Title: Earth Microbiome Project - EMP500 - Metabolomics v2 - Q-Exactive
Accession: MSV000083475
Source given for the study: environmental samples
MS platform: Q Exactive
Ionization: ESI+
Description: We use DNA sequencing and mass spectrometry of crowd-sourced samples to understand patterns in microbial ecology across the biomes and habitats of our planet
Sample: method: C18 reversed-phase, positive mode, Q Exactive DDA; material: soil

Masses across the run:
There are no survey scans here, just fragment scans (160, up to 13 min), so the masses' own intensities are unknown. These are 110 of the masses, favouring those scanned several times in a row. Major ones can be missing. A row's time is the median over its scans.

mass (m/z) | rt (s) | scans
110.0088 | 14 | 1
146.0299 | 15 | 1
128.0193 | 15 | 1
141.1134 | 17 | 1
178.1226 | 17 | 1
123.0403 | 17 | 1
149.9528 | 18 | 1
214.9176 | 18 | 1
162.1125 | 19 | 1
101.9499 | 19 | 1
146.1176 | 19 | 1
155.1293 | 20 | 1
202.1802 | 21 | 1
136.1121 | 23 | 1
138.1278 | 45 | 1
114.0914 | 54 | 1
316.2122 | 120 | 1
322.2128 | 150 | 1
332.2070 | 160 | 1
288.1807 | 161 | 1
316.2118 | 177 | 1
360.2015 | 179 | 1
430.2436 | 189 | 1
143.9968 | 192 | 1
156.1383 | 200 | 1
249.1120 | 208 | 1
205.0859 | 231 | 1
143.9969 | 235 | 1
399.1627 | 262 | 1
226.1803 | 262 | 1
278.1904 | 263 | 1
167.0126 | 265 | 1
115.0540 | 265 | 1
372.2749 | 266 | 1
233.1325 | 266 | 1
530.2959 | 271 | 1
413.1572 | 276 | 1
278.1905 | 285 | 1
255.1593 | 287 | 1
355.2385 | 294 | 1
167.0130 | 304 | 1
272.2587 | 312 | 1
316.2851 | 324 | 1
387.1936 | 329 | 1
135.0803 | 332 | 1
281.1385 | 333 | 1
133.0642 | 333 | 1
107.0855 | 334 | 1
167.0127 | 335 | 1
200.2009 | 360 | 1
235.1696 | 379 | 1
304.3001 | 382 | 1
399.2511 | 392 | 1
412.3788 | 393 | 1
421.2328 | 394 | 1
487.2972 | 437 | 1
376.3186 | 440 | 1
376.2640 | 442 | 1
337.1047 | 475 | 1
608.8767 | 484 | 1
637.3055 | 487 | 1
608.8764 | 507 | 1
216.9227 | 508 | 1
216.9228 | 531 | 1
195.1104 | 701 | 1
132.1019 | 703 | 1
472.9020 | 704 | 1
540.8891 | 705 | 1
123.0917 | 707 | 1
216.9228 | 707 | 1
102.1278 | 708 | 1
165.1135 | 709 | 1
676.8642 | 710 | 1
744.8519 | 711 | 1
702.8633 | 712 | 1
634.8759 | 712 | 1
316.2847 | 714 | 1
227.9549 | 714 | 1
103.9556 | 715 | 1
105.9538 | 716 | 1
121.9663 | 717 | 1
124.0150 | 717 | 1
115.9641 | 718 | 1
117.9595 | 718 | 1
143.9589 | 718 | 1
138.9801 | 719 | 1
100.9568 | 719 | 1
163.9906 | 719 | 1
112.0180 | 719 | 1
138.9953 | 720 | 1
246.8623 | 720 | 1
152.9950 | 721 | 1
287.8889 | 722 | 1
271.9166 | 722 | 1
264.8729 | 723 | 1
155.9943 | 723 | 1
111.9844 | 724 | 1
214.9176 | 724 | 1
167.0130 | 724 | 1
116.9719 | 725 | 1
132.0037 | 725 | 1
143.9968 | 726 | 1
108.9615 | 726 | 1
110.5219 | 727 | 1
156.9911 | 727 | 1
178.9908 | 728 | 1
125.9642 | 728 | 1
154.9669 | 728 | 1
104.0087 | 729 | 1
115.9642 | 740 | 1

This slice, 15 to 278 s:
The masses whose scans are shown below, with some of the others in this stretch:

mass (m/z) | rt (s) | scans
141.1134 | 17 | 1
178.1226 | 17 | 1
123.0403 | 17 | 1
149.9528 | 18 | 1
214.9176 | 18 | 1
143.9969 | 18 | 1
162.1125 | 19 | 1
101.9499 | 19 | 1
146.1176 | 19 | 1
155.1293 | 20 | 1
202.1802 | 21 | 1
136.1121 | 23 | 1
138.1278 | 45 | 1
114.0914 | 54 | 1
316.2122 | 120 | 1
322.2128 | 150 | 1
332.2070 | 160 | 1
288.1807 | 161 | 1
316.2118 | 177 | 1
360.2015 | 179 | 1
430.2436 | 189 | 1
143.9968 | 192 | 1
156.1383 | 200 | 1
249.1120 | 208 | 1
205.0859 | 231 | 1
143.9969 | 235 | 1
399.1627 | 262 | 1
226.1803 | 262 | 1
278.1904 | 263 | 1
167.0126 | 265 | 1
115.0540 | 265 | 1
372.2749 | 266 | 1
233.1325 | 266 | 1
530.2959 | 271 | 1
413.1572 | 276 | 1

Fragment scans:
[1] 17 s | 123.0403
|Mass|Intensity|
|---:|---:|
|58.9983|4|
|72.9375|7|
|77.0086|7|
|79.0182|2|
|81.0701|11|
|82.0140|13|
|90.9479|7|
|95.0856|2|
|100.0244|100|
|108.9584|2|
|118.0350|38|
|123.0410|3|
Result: Likely magnesium adduct ion: MgC4H7N2O+. Confidence 0.92.

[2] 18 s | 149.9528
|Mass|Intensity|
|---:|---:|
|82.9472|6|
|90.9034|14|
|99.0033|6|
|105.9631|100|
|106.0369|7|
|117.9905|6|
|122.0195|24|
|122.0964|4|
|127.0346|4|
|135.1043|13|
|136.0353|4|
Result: Reads as inorganic or metal-containing ion. This scan alone may not settle the call. Confidence 0.78.

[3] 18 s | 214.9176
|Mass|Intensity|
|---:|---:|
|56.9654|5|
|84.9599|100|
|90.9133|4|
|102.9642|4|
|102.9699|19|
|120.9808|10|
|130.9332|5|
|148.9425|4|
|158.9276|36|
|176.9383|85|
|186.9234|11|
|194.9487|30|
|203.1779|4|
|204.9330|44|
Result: Reads as inorganic or metal-containing ion. Confidence 0.80.

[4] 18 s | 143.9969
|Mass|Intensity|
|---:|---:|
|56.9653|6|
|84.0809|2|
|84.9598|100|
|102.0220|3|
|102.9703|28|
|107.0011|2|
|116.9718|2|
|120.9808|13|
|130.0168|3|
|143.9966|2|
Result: Likely calcium adduct ion: CaC4H5N2Na+. Confidence 0.80.

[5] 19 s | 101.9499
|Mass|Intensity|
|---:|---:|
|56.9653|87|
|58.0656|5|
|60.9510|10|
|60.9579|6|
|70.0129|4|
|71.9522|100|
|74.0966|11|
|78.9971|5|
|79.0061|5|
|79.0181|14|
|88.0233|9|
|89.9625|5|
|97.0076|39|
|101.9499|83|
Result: Likely calcium adduct ion: CaNO3+. Confidence 0.64.

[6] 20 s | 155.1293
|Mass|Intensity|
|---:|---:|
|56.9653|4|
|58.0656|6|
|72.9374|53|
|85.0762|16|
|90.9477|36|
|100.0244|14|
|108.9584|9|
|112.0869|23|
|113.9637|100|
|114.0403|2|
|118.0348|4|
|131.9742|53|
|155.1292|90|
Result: Tentative composition C7H15N4+. This ion alone may not settle the call. Much of the strong signal is not assigned to this ion.

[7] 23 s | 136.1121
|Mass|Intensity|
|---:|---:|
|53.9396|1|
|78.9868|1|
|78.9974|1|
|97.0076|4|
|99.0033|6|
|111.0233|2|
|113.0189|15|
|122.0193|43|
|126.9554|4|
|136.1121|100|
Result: Tentative composition C9H14N+.

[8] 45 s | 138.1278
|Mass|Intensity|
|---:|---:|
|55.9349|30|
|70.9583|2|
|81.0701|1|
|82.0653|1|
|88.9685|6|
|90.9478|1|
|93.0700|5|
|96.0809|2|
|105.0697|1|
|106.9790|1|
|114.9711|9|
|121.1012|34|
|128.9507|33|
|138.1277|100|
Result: Ion formula C9H16N+; adduct and structure open.

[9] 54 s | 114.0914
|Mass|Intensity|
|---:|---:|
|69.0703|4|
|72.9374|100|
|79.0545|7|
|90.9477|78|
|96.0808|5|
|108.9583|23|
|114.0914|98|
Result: Tentative composition C6H12NO+. Much of the strong signal is not assigned to this ion.

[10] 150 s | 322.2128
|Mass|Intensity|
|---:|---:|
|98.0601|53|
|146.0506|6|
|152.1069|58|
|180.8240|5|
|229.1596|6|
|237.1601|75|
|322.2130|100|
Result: Likely formula C17H27N3O3 ([M+H]+, ion C17H28N3O3+). Confidence 0.73.
Assigned peaks: 98.0601: C5H8NO+; 152.1069: C9H14NO+; 229.1596: C16H21O+ (loss of CH7N3O2); 237.1601: C13H21N2O2+ (loss of C4H7NO); 322.2130: precursor

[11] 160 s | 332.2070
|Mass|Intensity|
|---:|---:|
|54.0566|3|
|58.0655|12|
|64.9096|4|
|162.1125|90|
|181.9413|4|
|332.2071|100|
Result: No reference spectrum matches. Ranked ion formulas (unconfirmed): C16H30NO6+, score 0.68. Under C16H30NO6+: fragment formulas: 162.1125 C7H16NO3+, 58.0655 C3H8N+.

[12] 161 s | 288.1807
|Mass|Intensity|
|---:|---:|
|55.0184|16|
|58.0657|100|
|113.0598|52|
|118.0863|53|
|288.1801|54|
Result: Tentative composition C14H26NO5+. Confidence 0.68.
Assigned peaks: 55.0184: C3H3O+; 58.0657: C3H8N+; 113.0598: C6H9O2+; 118.0863: C5H12NO2+; 288.1801: precursor

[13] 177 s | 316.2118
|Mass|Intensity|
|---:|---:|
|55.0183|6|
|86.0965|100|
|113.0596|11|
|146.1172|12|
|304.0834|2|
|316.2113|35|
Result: Likely formula C16H29NO5 ([M+H]+, ion C16H30NO5+). This scan alone may not settle the call. Confidence 0.80.
Assigned peaks: 55.0183: C3H3O+; 86.0965: C5H12N+; 113.0596: C6H9O2+; 146.1172: C7H16NO2+; 316.2113: precursor

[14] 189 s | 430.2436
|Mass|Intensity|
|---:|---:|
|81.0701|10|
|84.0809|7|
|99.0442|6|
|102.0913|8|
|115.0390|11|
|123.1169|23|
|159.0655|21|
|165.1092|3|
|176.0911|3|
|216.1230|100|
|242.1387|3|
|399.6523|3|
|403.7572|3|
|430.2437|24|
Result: [M+H]+ of C21H35NO8, probably COC(=O)CCC(=O)OCCN1C(C)(C)CC(OC(=O)CCC(=O)OC)CC1(C)C. Confidence 0.77.
Structure candidates for C21H35NO8 [M+H]+, most likely first: COC(=O)CCC(=O)OCCN1C(C)(C)CC(OC(=O)CCC(=O)OC)CC1(C)C 0.77; none of these 0.23
Assigned peaks: 81.0701: C6H9+; 84.0809: C5H10N+ tetrahydropyridinium (piperidine type); 99.0442: C5H7O2+; 102.0913: C5H12NO+; 115.0390: C5H7O3+; 123.1169: C9H15+; 159.0655: C7H11O4+; 216.1230: C10H18NO4+; 430.2437: precursor

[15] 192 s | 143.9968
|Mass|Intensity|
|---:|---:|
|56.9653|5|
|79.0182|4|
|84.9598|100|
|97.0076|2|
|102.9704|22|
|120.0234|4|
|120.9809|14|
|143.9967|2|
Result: Likely calcium adduct ion: CaC4H5N2Na+. Confidence 0.80.

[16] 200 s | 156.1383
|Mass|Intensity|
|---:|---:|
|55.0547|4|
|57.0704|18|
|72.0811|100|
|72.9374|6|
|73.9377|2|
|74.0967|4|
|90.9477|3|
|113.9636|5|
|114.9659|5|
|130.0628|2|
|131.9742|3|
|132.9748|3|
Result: Likely formula C9H17NO ([M+H]+, ion C9H18NO+). Confidence 0.72.
Assigned peaks: 55.0547: C4H7+; 57.0704: C4H9+ (loss of C5H9NO); 72.0811: C4H10N+ (loss of C5H8O)

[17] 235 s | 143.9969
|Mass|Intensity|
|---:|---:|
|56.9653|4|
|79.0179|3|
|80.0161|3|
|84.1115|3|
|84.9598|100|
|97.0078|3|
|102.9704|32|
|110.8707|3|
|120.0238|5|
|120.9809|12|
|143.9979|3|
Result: Likely calcium adduct ion: CaC4H5N2Na+. Confidence 0.80.

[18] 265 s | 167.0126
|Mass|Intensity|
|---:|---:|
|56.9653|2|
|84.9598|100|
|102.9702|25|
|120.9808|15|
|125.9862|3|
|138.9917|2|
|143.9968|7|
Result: Reads as inorganic or metal-containing ion. Confidence 0.80.

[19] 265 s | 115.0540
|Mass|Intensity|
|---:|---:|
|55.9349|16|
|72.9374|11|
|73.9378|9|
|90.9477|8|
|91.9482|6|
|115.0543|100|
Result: Reads as inorganic or metal-containing ion. Confidence 0.80.

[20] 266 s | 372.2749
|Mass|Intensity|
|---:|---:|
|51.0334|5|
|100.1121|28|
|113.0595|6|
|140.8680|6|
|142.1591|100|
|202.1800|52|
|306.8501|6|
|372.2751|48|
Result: Tentative composition C20H38NO5+. Confidence 0.66.
Assigned peaks: 100.1121: C6H14N+; 113.0595: C6H9O2+; 142.1591: C9H20N+; 202.1800: C11H24NO2+; 372.2751: precursor

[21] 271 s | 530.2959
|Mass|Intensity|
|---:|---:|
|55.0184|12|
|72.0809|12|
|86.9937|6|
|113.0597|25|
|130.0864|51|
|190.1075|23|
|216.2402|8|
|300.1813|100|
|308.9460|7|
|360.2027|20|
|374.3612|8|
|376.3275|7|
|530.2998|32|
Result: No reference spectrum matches. Ranked ion formulas (unconfirmed): C26H44NO10+, score 0.81. Under C26H44NO10+: assigned ions: 360.2027 C17H30NO7+, 300.1813 C15H26NO5+, 190.1075 C8H16NO4+, 113.0597 C6H9O2+, 55.0184 C3H3O+.

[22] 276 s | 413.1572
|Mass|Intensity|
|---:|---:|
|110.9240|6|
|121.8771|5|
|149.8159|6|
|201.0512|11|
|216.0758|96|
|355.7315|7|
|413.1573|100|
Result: Tentative composition C21H26NaO7+. Confidence 0.71.
Structure candidates for C21H26O7 [M+Na]+, most likely first: C=CCc1cc(OC)c(OC(C)C(O)c2ccc(O)c(OC)c2O)c(OC)c1 (in silico) 0.04; C=CCc1cc(OC)c(OC(C)C(O)c2cc(OC)c(O)cc2O)c(OC)c1 (in silico) 0.03; CC=Cc1cc(OC)c(OC(C)C(O)c2cc(O)c(O)c(OC)c2)c(OC)c1 (in silico) 0.03; CC=Cc1cc(OC)c(OC(C)C(O)c2ccc(OC)c(O)c2O)c(OC)c1 (in silico) 0.03; none of these 0.87
Assigned peaks: 201.0512: C10H10NaO3+; 216.0758: C11H13NaO3+•; 413.1573: precursor

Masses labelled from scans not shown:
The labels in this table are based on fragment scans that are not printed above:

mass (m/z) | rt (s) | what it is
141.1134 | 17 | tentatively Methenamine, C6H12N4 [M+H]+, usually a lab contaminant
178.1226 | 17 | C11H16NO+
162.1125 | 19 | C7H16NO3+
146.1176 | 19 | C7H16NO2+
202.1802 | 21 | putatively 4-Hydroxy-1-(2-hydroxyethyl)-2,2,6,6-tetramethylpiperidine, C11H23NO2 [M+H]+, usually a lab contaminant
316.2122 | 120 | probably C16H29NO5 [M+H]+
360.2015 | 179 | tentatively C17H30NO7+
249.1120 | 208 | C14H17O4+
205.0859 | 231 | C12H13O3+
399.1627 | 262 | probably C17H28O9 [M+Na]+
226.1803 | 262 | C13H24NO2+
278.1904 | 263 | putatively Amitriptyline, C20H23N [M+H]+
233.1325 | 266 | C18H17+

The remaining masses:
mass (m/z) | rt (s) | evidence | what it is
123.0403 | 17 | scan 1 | probably a magnesium adduct ion
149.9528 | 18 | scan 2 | probably an inorganic or metal-containing ion
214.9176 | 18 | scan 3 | probably an inorganic or metal-containing ion
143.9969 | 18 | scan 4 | probably a calcium adduct ion
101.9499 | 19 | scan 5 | probably a calcium adduct ion
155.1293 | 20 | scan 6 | tentatively C7H15N4+ (the spectrum may be mixed)
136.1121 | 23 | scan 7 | tentatively C9H14N+
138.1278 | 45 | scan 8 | probably C9H16N+
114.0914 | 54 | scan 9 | tentatively C6H12NO+ (the spectrum may be mixed)
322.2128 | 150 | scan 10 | probably C17H27N3O3 [M+H]+
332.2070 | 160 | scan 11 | unlabelled
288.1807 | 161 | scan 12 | tentatively C14H26NO5+
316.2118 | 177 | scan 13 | probably C16H29NO5 [M+H]+
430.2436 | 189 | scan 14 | likely COC(=O)CCC(=O)OCCN1C(C)(C)CC(OC(=O)CCC(=O)OC)CC1(C)C, C21H35NO8 [M+H]+, usually a lab contaminant
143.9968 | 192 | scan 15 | probably a calcium adduct ion
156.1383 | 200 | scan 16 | probably C9H17NO [M+H]+
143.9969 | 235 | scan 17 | probably a calcium adduct ion
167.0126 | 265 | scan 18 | probably an inorganic or metal-containing ion
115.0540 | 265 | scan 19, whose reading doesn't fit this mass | unlabelled
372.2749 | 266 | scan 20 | tentatively C20H38NO5+
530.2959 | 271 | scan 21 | unlabelled
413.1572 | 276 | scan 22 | tentatively C21H26NaO7+